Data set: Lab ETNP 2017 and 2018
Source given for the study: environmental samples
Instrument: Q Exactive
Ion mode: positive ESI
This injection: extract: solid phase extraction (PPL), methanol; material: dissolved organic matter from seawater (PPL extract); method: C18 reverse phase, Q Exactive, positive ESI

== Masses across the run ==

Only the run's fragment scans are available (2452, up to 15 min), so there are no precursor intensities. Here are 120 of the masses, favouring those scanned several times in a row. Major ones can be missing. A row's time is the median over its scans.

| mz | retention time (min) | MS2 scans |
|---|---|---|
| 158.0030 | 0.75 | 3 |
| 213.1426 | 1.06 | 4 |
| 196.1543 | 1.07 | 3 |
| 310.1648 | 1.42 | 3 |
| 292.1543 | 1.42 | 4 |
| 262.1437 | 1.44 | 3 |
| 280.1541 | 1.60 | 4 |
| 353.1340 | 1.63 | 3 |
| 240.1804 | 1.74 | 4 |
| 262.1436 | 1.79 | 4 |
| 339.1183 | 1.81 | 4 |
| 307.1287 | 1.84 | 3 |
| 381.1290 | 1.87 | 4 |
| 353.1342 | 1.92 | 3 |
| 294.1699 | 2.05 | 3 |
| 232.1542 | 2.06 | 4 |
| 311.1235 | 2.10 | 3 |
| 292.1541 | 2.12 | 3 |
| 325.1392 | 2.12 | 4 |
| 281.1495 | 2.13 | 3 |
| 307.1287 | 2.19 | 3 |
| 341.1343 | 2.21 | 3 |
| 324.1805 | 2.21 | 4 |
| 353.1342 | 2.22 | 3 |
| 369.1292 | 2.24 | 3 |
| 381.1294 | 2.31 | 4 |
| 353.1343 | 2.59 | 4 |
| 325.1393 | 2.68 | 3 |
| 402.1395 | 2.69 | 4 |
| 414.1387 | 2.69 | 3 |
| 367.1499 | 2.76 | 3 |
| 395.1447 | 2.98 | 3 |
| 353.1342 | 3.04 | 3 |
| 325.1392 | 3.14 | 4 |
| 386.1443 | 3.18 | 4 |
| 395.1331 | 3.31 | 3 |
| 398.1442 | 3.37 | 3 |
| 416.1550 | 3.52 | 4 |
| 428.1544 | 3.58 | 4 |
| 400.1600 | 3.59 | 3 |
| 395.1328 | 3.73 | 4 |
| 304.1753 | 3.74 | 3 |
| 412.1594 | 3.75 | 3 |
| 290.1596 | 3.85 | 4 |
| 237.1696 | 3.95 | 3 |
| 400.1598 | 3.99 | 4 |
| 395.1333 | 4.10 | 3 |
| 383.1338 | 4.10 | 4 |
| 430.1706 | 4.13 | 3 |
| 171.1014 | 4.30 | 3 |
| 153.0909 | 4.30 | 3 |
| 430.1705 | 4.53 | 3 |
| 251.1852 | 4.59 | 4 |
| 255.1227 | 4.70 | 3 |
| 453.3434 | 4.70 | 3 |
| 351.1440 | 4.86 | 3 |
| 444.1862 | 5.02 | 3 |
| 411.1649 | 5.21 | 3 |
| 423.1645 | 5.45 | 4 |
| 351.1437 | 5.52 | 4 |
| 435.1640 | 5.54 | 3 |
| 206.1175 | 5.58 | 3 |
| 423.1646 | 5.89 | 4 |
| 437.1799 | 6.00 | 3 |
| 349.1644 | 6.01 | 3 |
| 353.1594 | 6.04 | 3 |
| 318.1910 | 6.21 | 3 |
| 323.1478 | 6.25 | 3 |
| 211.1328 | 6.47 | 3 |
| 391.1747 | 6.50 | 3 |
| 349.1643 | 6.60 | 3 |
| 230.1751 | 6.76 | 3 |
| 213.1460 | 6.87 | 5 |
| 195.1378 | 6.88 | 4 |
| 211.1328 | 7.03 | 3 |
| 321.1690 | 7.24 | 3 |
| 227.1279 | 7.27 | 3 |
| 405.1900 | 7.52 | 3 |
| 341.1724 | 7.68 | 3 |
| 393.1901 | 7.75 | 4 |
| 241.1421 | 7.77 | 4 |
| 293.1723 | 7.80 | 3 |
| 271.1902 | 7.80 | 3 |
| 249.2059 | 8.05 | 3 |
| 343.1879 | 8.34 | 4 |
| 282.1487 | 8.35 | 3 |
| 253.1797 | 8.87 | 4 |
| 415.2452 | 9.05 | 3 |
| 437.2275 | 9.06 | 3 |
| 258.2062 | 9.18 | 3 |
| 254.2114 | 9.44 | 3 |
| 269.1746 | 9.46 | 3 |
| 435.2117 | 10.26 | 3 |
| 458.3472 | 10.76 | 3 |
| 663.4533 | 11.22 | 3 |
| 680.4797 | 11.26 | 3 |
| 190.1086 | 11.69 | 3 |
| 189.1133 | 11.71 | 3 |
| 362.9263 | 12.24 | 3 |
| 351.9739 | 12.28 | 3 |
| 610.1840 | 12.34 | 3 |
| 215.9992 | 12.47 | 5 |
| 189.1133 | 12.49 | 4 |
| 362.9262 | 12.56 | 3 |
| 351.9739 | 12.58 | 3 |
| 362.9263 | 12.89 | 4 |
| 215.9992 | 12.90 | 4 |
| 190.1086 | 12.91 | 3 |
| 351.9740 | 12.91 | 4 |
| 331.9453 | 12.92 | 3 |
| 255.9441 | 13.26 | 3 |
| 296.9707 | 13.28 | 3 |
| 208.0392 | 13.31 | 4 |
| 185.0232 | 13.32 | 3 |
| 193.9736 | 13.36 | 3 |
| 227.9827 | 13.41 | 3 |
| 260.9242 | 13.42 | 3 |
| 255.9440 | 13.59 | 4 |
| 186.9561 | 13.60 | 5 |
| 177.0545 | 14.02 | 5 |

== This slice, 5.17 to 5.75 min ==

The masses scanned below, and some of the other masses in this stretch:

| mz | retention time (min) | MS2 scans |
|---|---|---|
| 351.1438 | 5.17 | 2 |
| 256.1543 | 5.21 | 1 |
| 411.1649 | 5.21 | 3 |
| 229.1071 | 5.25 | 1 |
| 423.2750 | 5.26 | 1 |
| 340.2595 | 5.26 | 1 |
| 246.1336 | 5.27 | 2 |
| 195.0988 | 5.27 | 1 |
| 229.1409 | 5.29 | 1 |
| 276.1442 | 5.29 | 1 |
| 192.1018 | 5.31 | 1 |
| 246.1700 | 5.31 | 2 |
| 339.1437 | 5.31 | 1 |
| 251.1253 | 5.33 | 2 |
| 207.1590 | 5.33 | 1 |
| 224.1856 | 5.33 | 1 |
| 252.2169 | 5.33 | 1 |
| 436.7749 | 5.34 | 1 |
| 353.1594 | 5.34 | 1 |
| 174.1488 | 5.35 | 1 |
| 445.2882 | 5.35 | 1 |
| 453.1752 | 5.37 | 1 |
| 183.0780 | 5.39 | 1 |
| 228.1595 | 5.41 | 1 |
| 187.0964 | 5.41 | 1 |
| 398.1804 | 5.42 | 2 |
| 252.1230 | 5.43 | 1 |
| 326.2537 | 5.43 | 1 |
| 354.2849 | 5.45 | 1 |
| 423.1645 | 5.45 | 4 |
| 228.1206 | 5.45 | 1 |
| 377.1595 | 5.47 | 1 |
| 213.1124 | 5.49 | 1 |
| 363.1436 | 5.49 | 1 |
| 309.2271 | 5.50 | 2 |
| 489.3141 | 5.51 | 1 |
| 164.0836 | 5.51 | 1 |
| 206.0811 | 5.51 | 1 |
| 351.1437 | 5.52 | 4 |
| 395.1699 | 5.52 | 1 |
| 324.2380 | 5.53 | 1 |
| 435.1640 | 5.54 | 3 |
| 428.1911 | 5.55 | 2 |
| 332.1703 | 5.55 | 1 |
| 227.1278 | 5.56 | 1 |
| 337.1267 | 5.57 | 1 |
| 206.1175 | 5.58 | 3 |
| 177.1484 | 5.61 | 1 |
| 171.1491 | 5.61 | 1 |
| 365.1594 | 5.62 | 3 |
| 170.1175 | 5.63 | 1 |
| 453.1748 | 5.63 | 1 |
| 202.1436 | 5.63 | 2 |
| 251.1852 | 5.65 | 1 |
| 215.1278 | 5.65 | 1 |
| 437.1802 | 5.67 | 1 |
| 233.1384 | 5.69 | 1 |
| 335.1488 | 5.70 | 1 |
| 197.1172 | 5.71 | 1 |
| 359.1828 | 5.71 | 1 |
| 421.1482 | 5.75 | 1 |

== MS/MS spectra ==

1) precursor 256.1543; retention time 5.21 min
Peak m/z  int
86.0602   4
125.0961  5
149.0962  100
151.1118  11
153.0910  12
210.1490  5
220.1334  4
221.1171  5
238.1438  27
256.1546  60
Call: Ion formula C13H22NO4+; adduct and structure open.
Fragment ions:
- 125.0961 C8H13O+ (loss of C5H9NO3)
- 149.0962 C10H13O+ (loss of C3H9NO3)
- 151.1118 C10H15O+ (loss of C3H7NO3)
- 153.0910 C9H13O2+ (loss of C4H9NO2)
- 210.1490 C12H20NO2+ (loss of CH2O2)
- 220.1334 C13H18NO2+ (loss of 2 H2O)
- 221.1171 C13H17O3+ (loss of H2O + NH3)
- 238.1438 C13H20NO3+ (loss of H2O)
- 256.1546 C13H22NO4+ (precursor)

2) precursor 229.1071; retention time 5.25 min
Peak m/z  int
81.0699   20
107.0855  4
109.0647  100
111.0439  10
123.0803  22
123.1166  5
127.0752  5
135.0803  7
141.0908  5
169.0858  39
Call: Ion C11H17O5+, likely [M+H]+ of C11H16O5; structure open.
Fragment ions:
- 81.0699 C6H9+ (loss of C5H8O5)
- 107.0855 C8H11+ (loss of C3H6O5)
- 109.0647 C7H9O+ (loss of C4H8O4)
- 111.0439 C6H7O2+ (loss of C5H10O3)
- 123.0803 C8H11O+ (loss of C3H6O4)
- 123.1166 C9H15+ (loss of C2H2O5)
- 127.0752 C7H11O2+ (loss of C4H6O3)
- 135.0803 C9H11O+ (loss of C2H6O4)
- 141.0908 C8H13O2+ (loss of C3H4O3)
- 169.0858 C9H13O3+ (loss of C2H4O2)

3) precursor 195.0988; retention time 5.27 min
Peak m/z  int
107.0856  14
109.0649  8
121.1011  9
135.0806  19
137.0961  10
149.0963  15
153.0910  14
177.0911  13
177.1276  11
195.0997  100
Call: Best ion formula, uncertain: C9H16NaO3+.
Fragment ions:
- 107.0856 C8H11+
- 109.0649 C7H9O+
- 121.1011 C9H13+
- 135.0806 C9H11O+
- 137.0961 C9H13O+
- 153.0910 C9H13O2+
- 195.0997 C9H16NaO3+ (precursor)

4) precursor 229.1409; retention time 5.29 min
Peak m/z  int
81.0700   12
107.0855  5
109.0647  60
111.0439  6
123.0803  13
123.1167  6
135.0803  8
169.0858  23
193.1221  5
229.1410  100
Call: Tentatively Triethylene glycol monobutyl ether, CCCCOCCOCCOCCO or a related isomer (C10H22O4, [M+Na]+). Class: Organooxygen compounds. This ion alone may not settle the call.
Fragment ions:
- 81.0700 C6H9+
- 107.0855 C8H11+
- 109.0647 C7H9O+
- 123.0803 C8H11O+
- 123.1167 C9H15+
- 229.1410 C10H22NaO4+ (precursor)

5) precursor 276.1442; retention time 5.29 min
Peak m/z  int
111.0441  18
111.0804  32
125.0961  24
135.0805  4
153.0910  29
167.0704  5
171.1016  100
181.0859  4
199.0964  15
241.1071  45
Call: Ion formula C12H22NO6+; adduct and structure open.
Fragment ions:
- 111.0441 C6H7O2+ (loss of C6H15NO4)
- 111.0804 C7H11O+ (loss of C5H11NO5)
- 125.0961 C8H13O+ (loss of C4H9NO5)
- 135.0805 C9H11O+
- 153.0910 C9H13O2+ (loss of C3H9NO4)
- 167.0704 C9H11O3+
- 171.1016 C9H15O3+ (loss of C3H7NO3)
- 181.0859 C10H13O3+
- 199.0964 C10H15O4+ (loss of C2H7NO2)
- 241.1071 C12H17O5+ (loss of H2O + NH3)

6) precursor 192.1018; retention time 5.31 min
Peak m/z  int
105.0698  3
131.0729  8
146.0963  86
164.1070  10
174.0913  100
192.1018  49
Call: Ion formula C11H14NO2+; adduct and structure open. This scan alone may not settle the call.
Fragment ions:
- 146.0963 C10H12N+ (loss of CH2O2)
- 164.1070 C10H14NO+ (loss of CO)
- 174.0913 C11H12NO+ (loss of H2O)
- 192.1018 C11H14NO2+ (precursor)

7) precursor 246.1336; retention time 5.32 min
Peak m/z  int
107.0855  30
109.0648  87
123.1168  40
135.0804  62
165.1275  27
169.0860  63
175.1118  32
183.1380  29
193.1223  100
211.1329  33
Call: Appears at about the same time as scan 2, and the two masses fit one molecule, C11H16O5, as [M+H]+ there and [M+NH4]+ here. The ion is then C11H20NO5+.
Fragment ions:
- 107.0855 C8H11+ (loss of C3H9NO5)
- 109.0648 C7H9O+ (loss of C4H11NO4)
- 123.1168 C9H15+ (loss of C2H5NO5)
- 135.0804 C9H11O+
- 169.0860 C9H13O3+ (loss of C2H7NO2)

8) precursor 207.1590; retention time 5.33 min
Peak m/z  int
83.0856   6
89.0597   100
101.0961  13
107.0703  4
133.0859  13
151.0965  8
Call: Elutes with scan 4, and the two masses fit one molecule, C10H22O4, as [M+Na]+ there and [M+H]+ here. So this ion is probably C10H23O4+.
Fragment ions:
- 83.0856 C6H11+
- 89.0597 C4H9O2+ (loss of C6H14O2)
- 101.0961 C6H13O+ (loss of C4H10O3)
- 133.0859 C6H13O3+ (loss of C4H10O)
- 151.0965 C6H15O4+ (loss of C4H8)

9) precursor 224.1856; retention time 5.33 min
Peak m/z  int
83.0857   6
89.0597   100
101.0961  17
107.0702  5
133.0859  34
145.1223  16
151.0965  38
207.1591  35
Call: Appears at about the same time as scan 4, and the two masses fit one molecule, C10H22O4, as [M+Na]+ there and [M+NH4]+ here. Triethylene glycol monobutyl ether, CCCCOCCOCCOCCO; C10H22O4, [M+NH4]+. No standard was run. Class: Organooxygen compounds.
Candidates for C10H22O4 [M+NH4]+, with the chance of each:
- Triethylene glycol monobutyl ether, CCCCOCCOCCOCCO (96%)
- other (4%)
Fragment ions:
- 83.0857 C6H11+
- 89.0597 C4H9O2+ from *CCOCCO
- 101.0961 C6H13O+ from *CCOCCCC
- 107.0702 C4H11O3+ from *OCCOCCO
- 145.1223 C8H17O2+ from *CCOCCOCCCC
- 151.0965 C6H15O4+ from *OCCOCCOCCO
- 207.1591 C10H23O4+ (loss of NH3)

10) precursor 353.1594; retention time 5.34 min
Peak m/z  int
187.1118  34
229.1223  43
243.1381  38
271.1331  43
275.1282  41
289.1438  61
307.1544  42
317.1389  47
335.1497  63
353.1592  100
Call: Ion C18H25O7+, likely [M+H]+ of C18H24O7; structure open.
Fragment ions:
- 187.1118 C13H15O+ (loss of C5H10O6)
- 229.1223 C15H17O2+ (loss of C3H8O5)
- 243.1381 C16H19O2+ (loss of C2H6O5)
- 271.1331 C17H19O3+
- 275.1282 C16H19O4+ (loss of C2H6O3)
- 289.1438 C17H21O4+ (loss of CH2O2 + H2O)
- 307.1544 C17H23O5+ (loss of CH2O2)
- 317.1389 C18H21O5+ (loss of 2 H2O)
- 335.1497 C18H23O6+ (loss of H2O)
- 353.1592 C18H25O7+ (precursor)

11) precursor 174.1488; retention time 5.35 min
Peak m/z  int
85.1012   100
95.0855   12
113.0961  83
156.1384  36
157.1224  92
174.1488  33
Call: Ion C9H20NO2+, likely [M+H]+ of C9H19NO2; structure open.
Candidates for C9H19NO2 [M+H]+, with the chance of each:
- N-(2-hydroxyethyl)heptanamide, CCCCCCC(=O)NCCO (18%)
- 2-aminoethyl heptanoate, CCCCCCC(=O)OCCN (13%)
- other (69%)
Fragment ions:
- 85.1012 C6H13+ (loss of C3H7NO2)
- 95.0855 C7H11+
- 113.0961 C7H13O+ (loss of C2H7NO)
- 156.1384 C9H18NO+ (loss of H2O)
- 157.1224 C9H17O2+ (loss of NH3)
- 174.1488 C9H20NO2+ (precursor)

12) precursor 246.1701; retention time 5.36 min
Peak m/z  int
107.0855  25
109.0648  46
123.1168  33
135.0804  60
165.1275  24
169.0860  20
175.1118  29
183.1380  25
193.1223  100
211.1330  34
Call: Ion formula C12H24NO4+; adduct and structure open.
Fragment ions:
- 107.0855 C8H11+
- 109.0648 C7H9O+
- 123.1168 C9H15+ (loss of C3H9NO4)
- 135.0804 C9H11O+
- 165.1275 C11H17O+
- 169.0860 C9H13O3+
- 175.1118 C12H15O+
- 183.1380 C11H19O2+ (loss of CH5NO2)
- 193.1223 C12H17O2+ (loss of 2 H2O + NH3)
- 211.1330 C12H19O3+ (loss of H2O + NH3)

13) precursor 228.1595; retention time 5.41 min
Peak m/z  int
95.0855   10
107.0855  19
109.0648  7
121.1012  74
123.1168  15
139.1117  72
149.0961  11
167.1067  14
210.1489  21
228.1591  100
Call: Ion formula C12H22NO3+; adduct and structure open.
Fragment ions:
- 95.0855 C7H11+ (loss of C5H11NO3)
- 107.0855 C8H11+ (loss of C4H11NO3)
- 109.0648 C7H9O+ (loss of C5H13NO2)
- 121.1012 C9H13+ (loss of C3H9NO3)
- 123.1168 C9H15+ (loss of C3H7NO3)
- 139.1117 C9H15O+ (loss of C3H7NO2)
- 149.0961 C10H13O+
- 167.1067 C10H15O2+ (loss of C2H7NO)
- 210.1489 C12H20NO2+ (loss of H2O)
- 228.1591 C12H22NO3+ (precursor)

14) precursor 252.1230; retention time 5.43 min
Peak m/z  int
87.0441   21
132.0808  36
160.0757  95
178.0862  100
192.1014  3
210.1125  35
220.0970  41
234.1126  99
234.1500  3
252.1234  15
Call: Ion C13H18NO4+, likely [M+H]+ of C13H17NO4; structure open. Class: Benzene and substituted derivatives.
Candidates for C13H17NO4 [M+H]+, with the chance of each:
- COCCN(C(C)=O)c1c(C)cccc1C(=O)O (in silico) (20%)
- other (80%)
Fragment ions:
- 87.0441 C4H7O2+ (loss of C9H11NO2)
- 132.0808 C9H10N+ (loss of C4H8O4)
- 160.0757 C10H10NO+ (loss of C3H8O3)
- 178.0862 C10H12NO2+ (loss of C3H6O2)
- 210.1125 C11H16NO3+ (loss of C2H2O)
- 220.0970 C12H14NO3+ (loss of CH4O)
- 234.1126 C13H16NO3+ (loss of H2O)
- 252.1234 C13H18NO4+ (precursor)

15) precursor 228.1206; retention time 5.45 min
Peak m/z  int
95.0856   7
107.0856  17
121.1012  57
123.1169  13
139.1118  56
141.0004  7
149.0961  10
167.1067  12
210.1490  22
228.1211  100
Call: Unassigned.

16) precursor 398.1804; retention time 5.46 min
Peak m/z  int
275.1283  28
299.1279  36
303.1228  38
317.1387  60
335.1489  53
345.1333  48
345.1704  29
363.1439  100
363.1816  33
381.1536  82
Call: Ion formula C19H28NO8+; adduct and structure open.
Fragment ions:
- 275.1283 C16H19O4+ (loss of C3H9NO4)
- 299.1279 C18H19O4+
- 303.1228 C17H19O5+
- 317.1387 C18H21O5+
- 335.1489 C18H23O6+ (loss of CH5NO2)
- 345.1333 C19H21O6+ (loss of 2 H2O + NH3)
- 363.1439 C19H23O7+ (loss of H2O + NH3)
- 381.1536 C19H25O8+ (loss of NH3)

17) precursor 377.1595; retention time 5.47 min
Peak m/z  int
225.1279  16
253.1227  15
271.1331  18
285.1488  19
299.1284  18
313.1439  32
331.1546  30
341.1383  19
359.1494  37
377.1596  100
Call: Ion formula C20H25O7+; adduct and structure open.
Fragment ions:
- 225.1279 C16H17O+ (loss of C4H8O6)
- 253.1227 C17H17O2+ (loss of C3H8O5)
- 271.1331 C17H19O3+ (loss of C3H6O4)
- 285.1488 C18H21O3+ (loss of C2H4O4)
- 299.1284 C18H19O4+ (loss of C2H6O3)
- 313.1439 C19H21O4+ (loss of CH2O2 + H2O)
- 331.1546 C19H23O5+ (loss of CH2O2)
- 341.1383 C20H21O5+ (loss of 2 H2O)
- 359.1494 C20H23O6+ (loss of H2O)
- 377.1596 C20H25O7+ (precursor)

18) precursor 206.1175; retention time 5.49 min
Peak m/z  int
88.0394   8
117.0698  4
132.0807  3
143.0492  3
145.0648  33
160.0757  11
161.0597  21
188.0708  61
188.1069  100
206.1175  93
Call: Ion formula C12H16NO2+; adduct and structure open. May be an in-source fragment.
Fragment ions:
- 88.0394 C3H6NO2+ (loss of C9H10)
- 117.0698 C9H9+ (loss of C3H7NO2)
- 145.0648 C10H9O+ (loss of C2H7NO)
- 160.0757 C10H10NO+ (loss of C2H6O)
- 161.0597 C10H9O2+ (loss of C2H7N)
- 188.1069 C12H14NO+ (loss of H2O)
- 206.1175 C12H16NO2+ (precursor)

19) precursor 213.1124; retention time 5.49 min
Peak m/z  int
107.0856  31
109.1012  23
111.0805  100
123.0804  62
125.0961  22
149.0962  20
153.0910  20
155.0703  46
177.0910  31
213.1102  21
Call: Ion C11H17O4+, likely [M+H]+ of C11H16O4; structure open.
Fragment ions:
- 107.0856 C8H11+ (loss of C3H6O4)
- 109.1012 C8H13+ (loss of C3H4O4)
- 111.0805 C7H11O+ (loss of C4H6O3)
- 123.0804 C8H11O+ (loss of C3H6O3)
- 125.0961 C8H13O+ (loss of C3H4O3)
- 149.0962 C10H13O+ (loss of CH2O2 + H2O)
- 153.0910 C9H13O2+ (loss of C2H4O2)
- 155.0703 C8H11O3+ (loss of C3H6O)
- 177.0910 C11H13O2+ (loss of 2 H2O)
- 213.1102 C11H17O4+ (precursor)

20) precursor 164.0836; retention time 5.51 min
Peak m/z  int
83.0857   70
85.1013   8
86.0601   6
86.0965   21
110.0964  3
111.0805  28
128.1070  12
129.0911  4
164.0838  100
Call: Best ion formula, uncertain: C7H15ClNO+.
Candidates for C7H14ClNO [M+H]+, with the chance of each:
- 7-chloroheptanamide, NC(=O)CCCCCCCl (15%)
- other (85%)
Fragment ions:
- 83.0857 C6H11+ (loss of CH4ClNO)
- 85.1013 C6H13+ (loss of CH2ClNO)
- 86.0601 C4H8NO+ (loss of C3H7Cl)
- 86.0965 C5H12N+ (loss of C2H3ClO)
- 110.0964 C7H12N+
- 128.1070 C7H14NO+ (loss of HCl)
- 164.0838 C7H15ClNO+ (precursor)

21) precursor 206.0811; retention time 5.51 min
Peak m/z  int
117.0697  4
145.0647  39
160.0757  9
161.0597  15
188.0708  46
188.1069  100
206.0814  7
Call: Ion formula C11H12NO3+; adduct and structure open.

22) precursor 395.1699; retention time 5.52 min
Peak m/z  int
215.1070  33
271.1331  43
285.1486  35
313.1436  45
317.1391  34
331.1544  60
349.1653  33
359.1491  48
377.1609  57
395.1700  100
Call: Ion C20H27O8+, likely [M+H]+ of C20H26O8; structure open. Class: Prenol lipids.
Fragment ions:
- 215.1070 C14H15O2+ (loss of C6H12O6)
- 271.1331 C17H19O3+ (loss of C3H8O5)
- 285.1486 C18H21O3+ (loss of C2H6O5)
- 313.1436 C19H21O4+
- 317.1391 C18H21O5+ (loss of C2H6O3)
- 331.1544 C19H23O5+ (loss of CH2O2 + H2O)
- 349.1653 C19H25O6+ (loss of CH2O2)
- 359.1491 C20H23O6+ (loss of 2 H2O)
- 395.1700 C20H27O8+ (precursor)

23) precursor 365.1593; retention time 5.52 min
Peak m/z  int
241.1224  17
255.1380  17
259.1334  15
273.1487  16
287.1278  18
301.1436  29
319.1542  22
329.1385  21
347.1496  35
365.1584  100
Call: Ion formula C19H25O7+; adduct and structure open.
Fragment ions:
- 241.1224 C16H17O2+ (loss of C3H8O5)
- 255.1380 C17H19O2+ (loss of C2H6O5)
- 259.1334 C16H19O3+ (loss of C3H6O4)
- 273.1487 C17H21O3+ (loss of C2H4O4)
- 287.1278 C17H19O4+ (loss of C2H6O3)
- 301.1436 C18H21O4+ (loss of CH2O2 + H2O)
- 319.1542 C18H23O5+ (loss of CH2O2)
- 329.1385 C19H21O5+ (loss of 2 H2O)
- 347.1496 C19H23O6+ (loss of H2O)
- 365.1584 C19H25O7+ (precursor)

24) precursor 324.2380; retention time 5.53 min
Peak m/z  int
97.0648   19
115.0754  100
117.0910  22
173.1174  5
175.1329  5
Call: Ion C15H34NO6+, likely [M+NH4]+ of C15H30O6; structure open.
Fragment ions:
- 97.0648 C6H9O+
- 115.0754 C6H11O2+
- 117.0910 C6H13O2+
- 173.1174 C9H17O3+
- 175.1329 C9H19O3+ (loss of C6H15NO3)

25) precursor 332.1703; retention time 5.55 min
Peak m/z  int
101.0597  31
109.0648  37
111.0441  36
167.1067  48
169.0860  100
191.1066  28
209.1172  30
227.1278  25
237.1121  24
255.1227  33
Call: Ion C15H26NO7+, likely [M+NH4]+ of C15H22O7; structure open.
Fragment ions:
- 101.0597 C5H9O2+
- 109.0648 C7H9O+
- 111.0441 C6H7O2+
- 167.1067 C10H15O2+ (loss of C5H11NO5)
- 169.0860 C9H13O3+ (loss of C6H13NO4)
- 191.1066 C12H15O2+
- 209.1172 C12H17O3+ (loss of C3H9NO4)
- 227.1278 C12H19O4+ (loss of C3H7NO3)
- 237.1121 C13H17O4+
- 255.1227 C13H19O5+ (loss of C2H7NO2)

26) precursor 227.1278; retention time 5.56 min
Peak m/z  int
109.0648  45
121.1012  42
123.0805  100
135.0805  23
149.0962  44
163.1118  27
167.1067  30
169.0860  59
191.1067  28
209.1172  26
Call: Ion formula C12H19O4+; adduct and structure open.
Fragment ions:
- 109.0648 C7H9O+ (loss of C5H10O3)
- 121.1012 C9H13+ (loss of C3H6O4)
- 123.0805 C8H11O+ (loss of C4H8O3)
- 135.0805 C9H11O+ (loss of C3H8O3)
- 149.0962 C10H13O+ (loss of C2H6O3)
- 163.1118 C11H15O+ (loss of CH2O2 + H2O)
- 167.1067 C10H15O2+ (loss of C2H4O2)
- 169.0860 C9H13O3+ (loss of C3H6O)
- 191.1067 C12H15O2+ (loss of 2 H2O)
- 209.1172 C12H17O3+ (loss of H2O)

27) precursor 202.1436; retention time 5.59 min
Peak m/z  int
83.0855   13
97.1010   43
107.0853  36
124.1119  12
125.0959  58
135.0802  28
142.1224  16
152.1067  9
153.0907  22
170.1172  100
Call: Ion C10H20NO3+, likely [M+H]+ of C10H19NO3; structure open. Class: Fatty Acyls.
Candidates for C10H19NO3 [M+H]+, with the chance of each:
- methyl 9-amino-9-oxononanoate, COC(=O)CCCCCCCC(N)=O (42%)
- 10-amino-10-oxodecanoic acid, NC(=O)CCCCCCCCC(=O)O (3%)
- 8-amino-3,6-dimethyl-8-oxooctanoic acid, CC(CCC(C)CC(=O)O)CC(N)=O (3%)
- other (52%)
Fragment ions:
- 83.0855 C6H11+ (loss of C4H9NO3)
- 97.1010 C7H13+ (loss of C3H7NO3)
- 107.0853 C8H11+
- 124.1119 C8H14N+ (loss of C2H6O3)
- 125.0959 C8H13O+ (loss of C2H7NO2)
- 135.0802 C9H11O+
- 142.1224 C8H16NO+ (loss of C2H4O2)
- 152.1067 C9H14NO+
- 153.0907 C9H13O2+
- 170.1172 C9H16NO2+ (loss of CH4O)

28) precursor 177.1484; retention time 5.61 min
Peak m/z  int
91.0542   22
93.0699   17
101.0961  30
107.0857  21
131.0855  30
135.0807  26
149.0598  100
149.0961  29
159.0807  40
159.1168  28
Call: Ion C9H21O3+, likely [M+H]+ of C9H20O3; structure open.

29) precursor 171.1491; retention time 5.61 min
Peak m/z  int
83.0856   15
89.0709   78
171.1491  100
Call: Ion C9H19N2O+, likely [M+H]+ of C9H18N2O; structure open.
Candidates for C9H18N2O [M+H]+, with the chance of each:
- 2-amino-N-cyclohexylpropanamide, CC(N)C(=O)NC1CCCCC1 (8%)
- 2-(methylamino)-N-(1-methylcyclopentyl)acetamide, CNCC(=O)NC1(C)CCCC1 (4%)
- 1-Cyclohexyl-3-ethylurea, CCNC(=O)NC1CCCCC1 (4%)
- other (84%)
Fragment ions:
- 83.0856 C6H11+ (loss of C3H8N2O)
- 89.0709 C3H9N2O+ (loss of C6H10)
- 171.1491 C9H19N2O+ (precursor)

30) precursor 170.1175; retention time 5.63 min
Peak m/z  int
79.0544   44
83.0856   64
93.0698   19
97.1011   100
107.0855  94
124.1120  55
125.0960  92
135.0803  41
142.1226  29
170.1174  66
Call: Ion formula C9H16NO2+; adduct and structure open. May be an in-source fragment.
Fragment ions:
- 79.0544 C6H7+ (loss of C3H9NO2)
- 83.0856 C6H11+ (loss of C3H5NO2)
- 93.0698 C7H9+ (loss of C2H7NO2)
- 97.1011 C7H13+ (loss of C2H3NO2)
- 107.0855 C8H11+ (loss of CH5NO2)
- 124.1120 C8H14N+ (loss of CH2O2)
- 125.0960 C8H13O+ (loss of CH3NO)
- 135.0803 C9H11O+ (loss of H2O + NH3)
- 142.1226 C8H16NO+ (loss of CO)
- 170.1174 C9H16NO2+ (precursor)

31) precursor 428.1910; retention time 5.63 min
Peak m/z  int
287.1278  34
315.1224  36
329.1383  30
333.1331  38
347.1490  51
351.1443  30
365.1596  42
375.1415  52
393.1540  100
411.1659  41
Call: Ion C20H30NO9+, likely [M+NH4]+ of C20H26O9; structure open.
Fragment ions:
- 287.1278 C17H19O4+
- 315.1224 C18H19O5+
- 329.1383 C19H21O5+
- 333.1331 C18H21O6+
- 347.1490 C19H23O6+
- 351.1443 C18H23O7+ (loss of C2H7NO2)
- 365.1596 C19H25O7+ (loss of CH5NO2)
- 393.1540 C20H25O8+ (loss of H2O + NH3)
- 411.1659 C20H27O9+ (loss of NH3)

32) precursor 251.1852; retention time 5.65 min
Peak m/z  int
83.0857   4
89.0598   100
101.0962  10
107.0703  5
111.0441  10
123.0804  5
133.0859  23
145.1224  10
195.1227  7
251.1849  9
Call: Formula C12H26O5, ion [M+H]+. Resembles Tetraethyleneglycol monobutyl ether (O(CCO)CCOCCOCCOCCCC) but not peak for peak; possibly an isomer.
Fragment ions:
- 83.0857 C6H11+
- 89.0598 C4H9O2+ (loss of C8H18O3)
- 101.0962 C6H13O+ (loss of C6H14O4)
- 107.0703 C4H11O3+ (loss of C8H16O2)
- 133.0859 C6H13O3+ (loss of C6H14O2)
- 145.1224 C8H17O2+ (loss of C4H10O3)
- 195.1227 C8H19O5+ (loss of C4H8)
- 251.1849 C12H27O5+ (precursor)

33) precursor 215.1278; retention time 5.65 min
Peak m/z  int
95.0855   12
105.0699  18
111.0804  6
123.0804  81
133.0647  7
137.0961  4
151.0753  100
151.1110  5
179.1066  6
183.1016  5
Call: Ion formula C11H19O4+; adduct and structure open.
Fragment ions:
- 95.0855 C7H11+ (loss of C4H8O4)
- 105.0699 C8H9+
- 111.0804 C7H11O+ (loss of C4H8O3)
- 123.0804 C8H11O+ (loss of C3H8O3)
- 133.0647 C9H9O+
- 137.0961 C9H13O+ (loss of C2H6O3)
- 151.0753 C9H11O2+
- 151.1110 C10H15O+ (loss of CH2O2 + H2O)
- 179.1066 C11H15O2+ (loss of 2 H2O)
- 183.1016 C10H15O3+ (loss of CH4O)

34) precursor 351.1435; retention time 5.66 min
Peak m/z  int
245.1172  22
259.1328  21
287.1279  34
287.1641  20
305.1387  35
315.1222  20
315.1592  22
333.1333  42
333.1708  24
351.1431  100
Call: Ion formula C18H23O7+; adduct and structure open.
Fragment ions:
- 245.1172 C15H17O3+ (loss of C3H6O4)
- 259.1328 C16H19O3+ (loss of C2H4O4)
- 287.1279 C17H19O4+ (loss of CH2O2 + H2O)
- 305.1387 C17H21O5+ (loss of CH2O2)
- 315.1222 C18H19O5+ (loss of 2 H2O)
- 333.1333 C18H21O6+ (loss of H2O)
- 351.1431 C18H23O7+ (precursor)

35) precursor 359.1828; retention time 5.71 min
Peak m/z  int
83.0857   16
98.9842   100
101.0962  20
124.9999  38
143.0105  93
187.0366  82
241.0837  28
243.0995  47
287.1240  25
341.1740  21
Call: Ion C14H32O8P+, likely [M+H]+ of C14H31O8P; structure open.
Fragment ions:
- 83.0857 C6H11+
- 98.9842 H4O4P+
- 101.0962 C6H13O+
- 124.9999 C2H6O4P+
- 143.0105 C2H8O5P+
- 187.0366 C4H12O6P+ (loss of C10H20O2)
- 241.0837 C8H18O6P+ (loss of C6H14O2)
- 243.0995 C8H20O6P+ (loss of C6H12O2)

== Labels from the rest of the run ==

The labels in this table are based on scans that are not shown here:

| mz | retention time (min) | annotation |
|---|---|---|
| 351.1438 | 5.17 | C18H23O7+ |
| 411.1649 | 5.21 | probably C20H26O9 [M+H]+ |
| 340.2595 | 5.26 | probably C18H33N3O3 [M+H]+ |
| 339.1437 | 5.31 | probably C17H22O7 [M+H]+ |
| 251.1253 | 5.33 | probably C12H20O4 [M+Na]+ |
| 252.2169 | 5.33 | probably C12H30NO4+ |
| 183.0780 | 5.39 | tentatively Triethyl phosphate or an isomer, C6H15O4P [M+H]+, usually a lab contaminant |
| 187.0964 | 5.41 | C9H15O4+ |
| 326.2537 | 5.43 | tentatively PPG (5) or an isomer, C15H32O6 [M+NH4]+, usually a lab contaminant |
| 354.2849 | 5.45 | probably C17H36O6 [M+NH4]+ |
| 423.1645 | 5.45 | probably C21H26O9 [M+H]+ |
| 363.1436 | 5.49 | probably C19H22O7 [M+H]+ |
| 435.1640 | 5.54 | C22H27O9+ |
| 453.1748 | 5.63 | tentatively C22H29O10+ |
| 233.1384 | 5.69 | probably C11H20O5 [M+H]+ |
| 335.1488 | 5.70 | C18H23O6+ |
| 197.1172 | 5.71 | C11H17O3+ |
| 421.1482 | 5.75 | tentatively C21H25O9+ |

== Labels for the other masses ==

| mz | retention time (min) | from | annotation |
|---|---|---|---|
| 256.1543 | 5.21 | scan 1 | C13H22NO4+ |
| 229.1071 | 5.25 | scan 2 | probably C11H16O5 [M+H]+ |
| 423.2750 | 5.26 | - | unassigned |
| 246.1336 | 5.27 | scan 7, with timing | probably [M+NH4]+ of the molecule that gives 229.1071 (C11H16O5) |
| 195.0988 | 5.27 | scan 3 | tentatively C9H16NaO3+ |
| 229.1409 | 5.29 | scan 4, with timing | probably [M+Na]+ of the molecule that gives 224.1856 (Triethylene glycol monobutyl ether), usually a lab contaminant |
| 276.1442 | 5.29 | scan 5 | C12H22NO6+ |
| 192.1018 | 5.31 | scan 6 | probably C11H14NO2+ |
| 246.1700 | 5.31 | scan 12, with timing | probably [M+NH4]+ of the molecule that gives 251.1253 (C12H20O4) |
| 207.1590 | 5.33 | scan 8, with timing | probably [M+H]+ of the molecule that gives 224.1856 (Triethylene glycol monobutyl ether), usually a lab contaminant |
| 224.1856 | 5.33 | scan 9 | Triethylene glycol monobutyl ether, C10H22O4 [M+NH4]+, usually a lab contaminant |
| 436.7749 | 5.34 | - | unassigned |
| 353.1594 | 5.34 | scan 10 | probably C18H24O7 [M+H]+ |
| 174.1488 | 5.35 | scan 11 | probably C9H19NO2 [M+H]+ |
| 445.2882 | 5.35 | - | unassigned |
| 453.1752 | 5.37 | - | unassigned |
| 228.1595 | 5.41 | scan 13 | C12H22NO3+ |
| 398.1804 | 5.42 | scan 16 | C19H28NO8+ |
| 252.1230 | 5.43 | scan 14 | probably C13H17NO4 [M+H]+ |
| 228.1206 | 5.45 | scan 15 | unassigned |
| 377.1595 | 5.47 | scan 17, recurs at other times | C20H25O7+ (perhaps background, or a peak's tail) |
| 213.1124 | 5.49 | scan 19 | probably C11H16O4 [M+H]+ |
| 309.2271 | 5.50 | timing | probably [M+H]+ of the molecule that gives 326.2537 (tentatively PPG (5) or an isomer), usually a lab contaminant |
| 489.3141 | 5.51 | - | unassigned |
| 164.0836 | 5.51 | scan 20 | tentatively C7H15ClNO+ |
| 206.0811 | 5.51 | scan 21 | probably C11H12NO3+ |
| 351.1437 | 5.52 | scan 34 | C18H23O7+ |
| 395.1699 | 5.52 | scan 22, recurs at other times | probably C20H26O8 [M+H]+ (perhaps background, or a peak's tail) |
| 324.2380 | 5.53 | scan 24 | probably C15H30O6 [M+NH4]+ |
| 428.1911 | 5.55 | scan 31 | probably C20H26O9 [M+NH4]+ |
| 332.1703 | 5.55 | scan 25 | probably C15H22O7 [M+NH4]+ |
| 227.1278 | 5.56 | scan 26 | C12H19O4+ |
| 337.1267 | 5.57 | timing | probably [M+Na]+ of the molecule that gives 332.1703 (C15H22O7) |
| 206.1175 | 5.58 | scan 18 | C12H16NO2+ |
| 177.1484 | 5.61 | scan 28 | probably C9H20O3 [M+H]+ |
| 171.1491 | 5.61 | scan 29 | probably C9H18N2O [M+H]+ |
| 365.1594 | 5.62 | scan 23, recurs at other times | C19H25O7+ (perhaps background, or a peak's tail) |
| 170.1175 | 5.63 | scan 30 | C9H16NO2+ |
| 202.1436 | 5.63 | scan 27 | probably C10H19NO3 [M+H]+ |
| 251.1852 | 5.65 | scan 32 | tentatively Tetraethyleneglycol monobutyl ether or an isomer, C12H26O5 [M+H]+, usually a lab contaminant |
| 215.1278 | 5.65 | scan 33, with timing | probably [M+H-H2O]+ of the molecule that gives 233.1384 (C11H20O5) |
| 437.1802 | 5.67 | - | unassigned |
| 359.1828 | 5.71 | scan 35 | probably C14H31O8P [M+H]+ |

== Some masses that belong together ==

- At 5.25 min, 2 masses probably come from one molecule, C11H16O5: 229.1071 [M+H]+ and 246.1336 [M+NH4]+.
- At 5.33 min, 2 masses probably come from one molecule, C12H20O4: 251.1253 [M+Na]+ and 246.1700 [M+NH4]+.
- At 5.33 min, 3 masses probably come from one molecule, Triethylene glycol monobutyl ether (C10H22O4), usually a lab contaminant: 224.1856 [M+NH4]+, 207.1590 [M+H]+ and 229.1409 [M+Na]+.
- At 5.43 min, 2 masses probably come from one molecule, tentatively PPG (5) or an isomer (C15H32O6), usually a lab contaminant: 326.2537 [M+NH4]+ and 309.2271 [M+H]+.
- At 5.55 min, 2 masses probably come from one molecule, C15H22O7: 332.1703 [M+NH4]+ and 337.1267 [M+Na]+.
- At 5.69 min, 2 masses probably come from one molecule, C11H20O5: 233.1384 [M+H]+ and 215.1278 [M+H-H2O]+.